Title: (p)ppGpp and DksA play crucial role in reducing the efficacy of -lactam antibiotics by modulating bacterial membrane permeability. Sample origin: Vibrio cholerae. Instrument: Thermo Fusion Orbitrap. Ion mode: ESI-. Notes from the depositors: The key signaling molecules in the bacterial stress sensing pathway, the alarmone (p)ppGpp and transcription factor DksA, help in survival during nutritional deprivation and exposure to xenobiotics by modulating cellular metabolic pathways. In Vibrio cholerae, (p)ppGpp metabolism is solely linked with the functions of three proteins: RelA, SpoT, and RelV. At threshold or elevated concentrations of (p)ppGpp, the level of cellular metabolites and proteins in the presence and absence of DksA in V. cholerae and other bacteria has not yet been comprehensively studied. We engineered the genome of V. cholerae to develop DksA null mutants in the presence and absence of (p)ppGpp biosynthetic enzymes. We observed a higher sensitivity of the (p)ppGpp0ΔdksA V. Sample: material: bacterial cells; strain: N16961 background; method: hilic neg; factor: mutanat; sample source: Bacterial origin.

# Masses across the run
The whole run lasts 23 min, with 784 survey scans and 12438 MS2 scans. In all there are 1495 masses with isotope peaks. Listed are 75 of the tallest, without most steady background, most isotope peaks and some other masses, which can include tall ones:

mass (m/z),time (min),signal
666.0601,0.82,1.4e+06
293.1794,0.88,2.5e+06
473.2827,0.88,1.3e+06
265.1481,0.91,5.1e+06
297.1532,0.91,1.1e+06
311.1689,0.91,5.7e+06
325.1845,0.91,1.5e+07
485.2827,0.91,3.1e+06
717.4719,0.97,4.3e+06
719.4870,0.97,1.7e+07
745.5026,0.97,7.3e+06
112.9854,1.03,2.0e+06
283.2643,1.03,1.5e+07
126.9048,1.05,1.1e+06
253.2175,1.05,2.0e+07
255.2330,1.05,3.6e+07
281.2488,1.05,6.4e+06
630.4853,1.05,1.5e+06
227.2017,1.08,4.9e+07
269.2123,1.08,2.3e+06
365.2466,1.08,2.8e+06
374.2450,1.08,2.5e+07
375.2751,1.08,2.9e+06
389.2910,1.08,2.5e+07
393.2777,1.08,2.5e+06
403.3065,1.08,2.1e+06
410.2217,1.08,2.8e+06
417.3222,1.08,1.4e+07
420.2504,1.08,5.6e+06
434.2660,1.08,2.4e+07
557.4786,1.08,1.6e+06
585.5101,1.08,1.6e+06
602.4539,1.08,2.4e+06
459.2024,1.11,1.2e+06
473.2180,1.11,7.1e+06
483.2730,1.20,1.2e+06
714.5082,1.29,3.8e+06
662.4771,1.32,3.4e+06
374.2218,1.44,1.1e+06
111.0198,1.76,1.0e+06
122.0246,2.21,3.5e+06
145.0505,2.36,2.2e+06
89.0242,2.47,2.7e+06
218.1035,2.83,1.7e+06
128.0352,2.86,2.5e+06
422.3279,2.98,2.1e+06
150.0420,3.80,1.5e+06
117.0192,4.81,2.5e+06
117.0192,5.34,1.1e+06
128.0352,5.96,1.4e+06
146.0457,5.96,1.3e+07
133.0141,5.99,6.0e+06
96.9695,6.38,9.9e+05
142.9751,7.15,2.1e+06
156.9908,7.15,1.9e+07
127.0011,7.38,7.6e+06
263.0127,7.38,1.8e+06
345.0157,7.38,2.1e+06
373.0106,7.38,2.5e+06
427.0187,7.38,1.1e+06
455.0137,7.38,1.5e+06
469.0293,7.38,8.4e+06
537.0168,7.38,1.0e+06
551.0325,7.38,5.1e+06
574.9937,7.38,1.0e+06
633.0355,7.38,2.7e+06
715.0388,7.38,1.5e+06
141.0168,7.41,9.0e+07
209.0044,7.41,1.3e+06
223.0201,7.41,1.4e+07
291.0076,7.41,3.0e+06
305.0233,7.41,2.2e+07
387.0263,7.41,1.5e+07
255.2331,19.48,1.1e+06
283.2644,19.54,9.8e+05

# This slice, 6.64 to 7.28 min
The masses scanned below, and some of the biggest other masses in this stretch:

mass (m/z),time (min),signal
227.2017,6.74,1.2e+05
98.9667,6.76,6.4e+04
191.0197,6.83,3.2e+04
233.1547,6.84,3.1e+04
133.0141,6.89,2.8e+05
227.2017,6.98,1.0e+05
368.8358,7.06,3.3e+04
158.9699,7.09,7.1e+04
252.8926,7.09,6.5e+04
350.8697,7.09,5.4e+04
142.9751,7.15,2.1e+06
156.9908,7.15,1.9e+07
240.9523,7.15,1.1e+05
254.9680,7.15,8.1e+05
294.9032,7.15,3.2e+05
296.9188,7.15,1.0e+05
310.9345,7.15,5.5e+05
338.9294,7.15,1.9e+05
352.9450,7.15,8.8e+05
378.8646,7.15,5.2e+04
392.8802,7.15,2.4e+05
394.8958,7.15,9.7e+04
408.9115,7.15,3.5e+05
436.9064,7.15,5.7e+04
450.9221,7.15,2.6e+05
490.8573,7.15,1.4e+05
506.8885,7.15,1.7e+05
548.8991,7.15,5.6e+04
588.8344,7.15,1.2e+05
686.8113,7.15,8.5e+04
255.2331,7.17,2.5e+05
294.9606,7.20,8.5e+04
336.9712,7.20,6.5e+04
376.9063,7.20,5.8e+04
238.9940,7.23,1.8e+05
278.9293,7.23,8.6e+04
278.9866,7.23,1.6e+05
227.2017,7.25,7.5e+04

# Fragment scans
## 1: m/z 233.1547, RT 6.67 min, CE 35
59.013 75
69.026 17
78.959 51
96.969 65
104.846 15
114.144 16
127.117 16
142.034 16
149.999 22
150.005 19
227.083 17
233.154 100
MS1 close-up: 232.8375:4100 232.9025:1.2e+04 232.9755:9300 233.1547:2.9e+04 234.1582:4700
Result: Ion formula probably C15H21O2-. Much of the strong signal is not assigned to this ion.

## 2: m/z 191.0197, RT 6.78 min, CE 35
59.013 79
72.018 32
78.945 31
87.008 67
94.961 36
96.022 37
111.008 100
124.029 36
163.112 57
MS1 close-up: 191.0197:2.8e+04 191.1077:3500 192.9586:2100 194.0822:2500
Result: Ion formula C6H7O7-; adduct and structure open.
Candidates for C6H8O7 [M-H]-, with the chance of each:
- Citric acid, O=C(O)CC(O)(CC(=O)O)C(=O)O 0.45
- Glucaro-1,4-lactone, O=C1OC(C(O)C(=O)O)C(O)C1O 0.14
- 4,5,6-trihydroxy-3-oxooxane-2-carboxylic acid, O=C(O)C1OC(O)C(O)C(O)C1=O 0.06
- none of these 0.35
Peaks:
- m/z 111.008 C5H3O3- loss of CH4O4
- m/z 87.008 C3H3O3- loss of C3H4O4
- m/z 59.013 C2H3O2- loss of C4H4O5

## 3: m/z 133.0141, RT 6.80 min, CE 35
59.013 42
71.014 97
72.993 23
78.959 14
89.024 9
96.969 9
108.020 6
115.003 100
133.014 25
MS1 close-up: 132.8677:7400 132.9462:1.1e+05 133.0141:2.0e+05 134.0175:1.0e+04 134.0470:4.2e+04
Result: Putatively Malic acid (C4H6O5, [M-H]-): O=C(O)CC(O)C(=O)O. (Hydroxy acids and derivatives).
Peaks:
- m/z 133.014 precursor
- m/z 115.003 C4H3O4- loss of H2O
- m/z 89.024 C3H5O3- loss of CO2
- m/z 72.993 C2HO3- loss of C2H4O2
- m/z 71.014 C3H3O2- loss of CH2O3
- m/z 59.013 C2H3O2- acetate or sugar cross-ring ion

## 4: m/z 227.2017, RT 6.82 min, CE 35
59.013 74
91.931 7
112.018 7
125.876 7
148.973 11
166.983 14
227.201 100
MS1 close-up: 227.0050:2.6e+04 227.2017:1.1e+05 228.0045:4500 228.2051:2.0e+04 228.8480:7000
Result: C14H27O2-; most likely C14H28O2 as [M-H]-. No structure assigned. Class: Fatty Acyls.
Candidates for C14H28O2 [M-H]-, with the chance of each:
- Dodecyl acetate, CCCCCCCCCCCCOC(C)=O 0.11
- Myristic acid, CCCCCCCCCCCCCC(=O)O 0.10
- none of these 0.79
Peaks:
- m/z 227.201 precursor
- m/z 59.013 C2H3O2- loss of C12H24

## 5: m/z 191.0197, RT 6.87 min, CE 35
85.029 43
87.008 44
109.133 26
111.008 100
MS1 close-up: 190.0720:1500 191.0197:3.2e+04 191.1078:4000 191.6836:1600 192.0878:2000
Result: C6H7O7-; most likely C6H8O7 as [M-H]-. No structure assigned.
Candidates for C6H8O7 [M-H]-, with the chance of each:
- Citric acid, O=C(O)CC(O)(CC(=O)O)C(=O)O 0.32
- 2-(dioxiran-3-ylmethyl)-2-hydroxybutanedioic acid, O=C(O)CC(O)(CC1OO1)C(=O)O 0.05
- none of these 0.63
Peaks:
- m/z 111.008 C5H3O3- loss of CH4O4
- m/z 87.008 C3H3O3- loss of C3H4O4
- m/z 85.029 C4H5O2- loss of C2H2O5

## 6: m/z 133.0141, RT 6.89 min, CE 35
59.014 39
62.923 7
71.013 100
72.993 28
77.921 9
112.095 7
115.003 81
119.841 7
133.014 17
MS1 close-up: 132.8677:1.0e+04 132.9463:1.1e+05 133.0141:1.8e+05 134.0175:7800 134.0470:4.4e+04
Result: Ion formula C4H5O5-; adduct and structure open.
Peaks:
- m/z 133.014 precursor
- m/z 115.003 C4H3O4- loss of H2O
- m/z 72.993 C2HO3- loss of C2H4O2
- m/z 71.013 C3H3O2- loss of CH2O3
- m/z 59.014 C2H3O2- loss of C2H2O3

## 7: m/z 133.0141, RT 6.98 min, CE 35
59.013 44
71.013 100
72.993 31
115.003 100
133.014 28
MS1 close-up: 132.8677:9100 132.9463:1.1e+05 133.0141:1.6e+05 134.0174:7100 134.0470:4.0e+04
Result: Ion formula C4H5O5-; adduct and structure open.
Peaks:
- m/z 133.014 precursor
- m/z 115.003 C4H3O4- loss of H2O
- m/z 72.993 C2HO3- loss of C2H4O2
- m/z 71.013 C3H3O2- loss of CH2O3
- m/z 59.013 C2H3O2- loss of C2H2O3

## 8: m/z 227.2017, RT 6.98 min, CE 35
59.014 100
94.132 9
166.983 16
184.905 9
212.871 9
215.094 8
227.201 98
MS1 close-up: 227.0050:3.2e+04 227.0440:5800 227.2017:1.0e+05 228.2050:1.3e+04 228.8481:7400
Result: C14H27O2-; most likely C14H28O2 as [M-H]-. No structure assigned.
Candidates for C14H28O2 [M-H]-, with the chance of each:
- Dodecyl acetate, CCCCCCCCCCCCOC(C)=O 0.14
- none of these 0.86
Peaks:
- m/z 227.201 precursor
- m/z 59.014 C2H3O2- loss of C12H24

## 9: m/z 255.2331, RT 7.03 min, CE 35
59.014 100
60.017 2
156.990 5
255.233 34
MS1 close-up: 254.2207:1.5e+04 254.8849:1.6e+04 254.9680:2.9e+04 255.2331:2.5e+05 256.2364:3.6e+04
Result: C16H31O2-; most likely C16H32O2 as [M-H]-. No structure assigned. Class: Fatty Acyls.
Peaks:
- m/z 255.233 precursor
- m/z 59.014 C2H3O2- loss of C14H28

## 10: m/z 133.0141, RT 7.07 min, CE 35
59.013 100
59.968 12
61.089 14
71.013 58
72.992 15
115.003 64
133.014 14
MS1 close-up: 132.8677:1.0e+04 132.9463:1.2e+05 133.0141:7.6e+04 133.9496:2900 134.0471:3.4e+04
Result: Ion formula C4H5O5-; adduct and structure open.
Peaks:
- m/z 133.014 precursor
- m/z 115.003 C4H3O4- loss of H2O
- m/z 72.992 C2HO3- loss of C2H4O2
- m/z 71.013 C3H3O2- loss of CH2O3
- m/z 59.013 C2H3O2- loss of C2H2O3

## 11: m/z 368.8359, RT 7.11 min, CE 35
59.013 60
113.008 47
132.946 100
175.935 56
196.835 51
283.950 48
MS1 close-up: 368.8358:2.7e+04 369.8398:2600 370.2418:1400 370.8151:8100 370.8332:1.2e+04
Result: Likely inorganic or metal-containing ion.

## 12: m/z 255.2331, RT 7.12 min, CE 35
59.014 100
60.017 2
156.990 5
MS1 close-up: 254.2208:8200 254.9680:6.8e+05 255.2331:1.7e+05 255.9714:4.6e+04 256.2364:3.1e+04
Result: C16H31O2-; most likely C16H32O2 as [M-H]-. No structure assigned. Class: Fatty Acyls.
Peaks:
- m/z 59.014 C2H3O2- loss of C14H28

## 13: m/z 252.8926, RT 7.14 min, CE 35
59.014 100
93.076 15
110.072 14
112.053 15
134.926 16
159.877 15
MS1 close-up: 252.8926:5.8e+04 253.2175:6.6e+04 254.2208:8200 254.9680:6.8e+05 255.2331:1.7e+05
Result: Formula: undetermined. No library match. The spectrum may be mixed.

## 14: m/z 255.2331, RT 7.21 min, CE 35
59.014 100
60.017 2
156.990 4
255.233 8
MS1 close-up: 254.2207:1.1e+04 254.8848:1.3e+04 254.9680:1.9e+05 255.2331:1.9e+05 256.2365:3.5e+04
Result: C16H31O2-; most likely C16H32O2 as [M-H]-. No structure assigned. Class: Fatty Acyls.
Peaks:
- m/z 255.233 precursor
- m/z 59.014 C2H3O2- loss of C14H28

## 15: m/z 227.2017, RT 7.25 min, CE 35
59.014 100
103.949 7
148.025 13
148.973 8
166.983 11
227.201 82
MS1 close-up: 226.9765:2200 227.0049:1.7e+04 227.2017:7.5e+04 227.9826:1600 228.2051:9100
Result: C14H27O2-; most likely C14H28O2 as [M-H]-. No structure assigned. Class: Fatty Acyls.
Candidates for C14H28O2 [M-H]-, with the chance of each:
- Dodecyl acetate, CCCCCCCCCCCCOC(C)=O 0.11
- Myristic acid, CCCCCCCCCCCCCC(=O)O 0.10
- none of these 0.79
Peaks:
- m/z 227.201 precursor
- m/z 59.014 C2H3O2- loss of C12H24

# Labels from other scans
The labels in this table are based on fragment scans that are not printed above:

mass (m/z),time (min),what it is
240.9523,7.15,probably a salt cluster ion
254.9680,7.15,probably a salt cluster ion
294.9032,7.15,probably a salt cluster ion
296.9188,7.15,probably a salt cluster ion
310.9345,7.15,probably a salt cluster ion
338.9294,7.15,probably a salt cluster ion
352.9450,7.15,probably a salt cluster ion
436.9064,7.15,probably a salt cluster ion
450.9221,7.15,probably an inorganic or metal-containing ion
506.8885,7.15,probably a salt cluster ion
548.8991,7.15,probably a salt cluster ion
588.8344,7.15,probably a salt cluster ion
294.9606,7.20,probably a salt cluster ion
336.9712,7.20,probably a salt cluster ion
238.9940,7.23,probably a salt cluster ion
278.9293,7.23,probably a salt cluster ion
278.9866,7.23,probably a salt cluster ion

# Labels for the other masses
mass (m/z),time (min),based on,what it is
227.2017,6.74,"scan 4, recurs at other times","probably C14H28O2 [M-H]- (perhaps background, or a peak's tail)"
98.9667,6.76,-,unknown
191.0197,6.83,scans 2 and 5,probably C6H8O7 [M-H]-
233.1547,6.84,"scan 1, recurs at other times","tentatively C15H21O2- (the spectrum may be mixed) (perhaps background, or a peak's tail)"
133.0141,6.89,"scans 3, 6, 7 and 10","putatively Malic acid, C4H6O5 [M-H]-"
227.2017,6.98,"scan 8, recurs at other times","probably C14H28O2 [M-H]- (perhaps background, or a peak's tail)"
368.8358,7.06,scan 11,probably an inorganic or metal-containing ion
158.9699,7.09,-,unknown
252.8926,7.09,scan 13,unknown
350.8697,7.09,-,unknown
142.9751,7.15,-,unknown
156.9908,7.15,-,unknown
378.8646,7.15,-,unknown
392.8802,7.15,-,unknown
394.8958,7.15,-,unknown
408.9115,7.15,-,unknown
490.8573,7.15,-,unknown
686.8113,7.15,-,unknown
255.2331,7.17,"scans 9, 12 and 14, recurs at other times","probably C16H32O2 [M-H]- (perhaps background, or a peak's tail)"
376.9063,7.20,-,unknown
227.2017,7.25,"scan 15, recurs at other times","probably C14H28O2 [M-H]- (perhaps background, or a peak's tail)"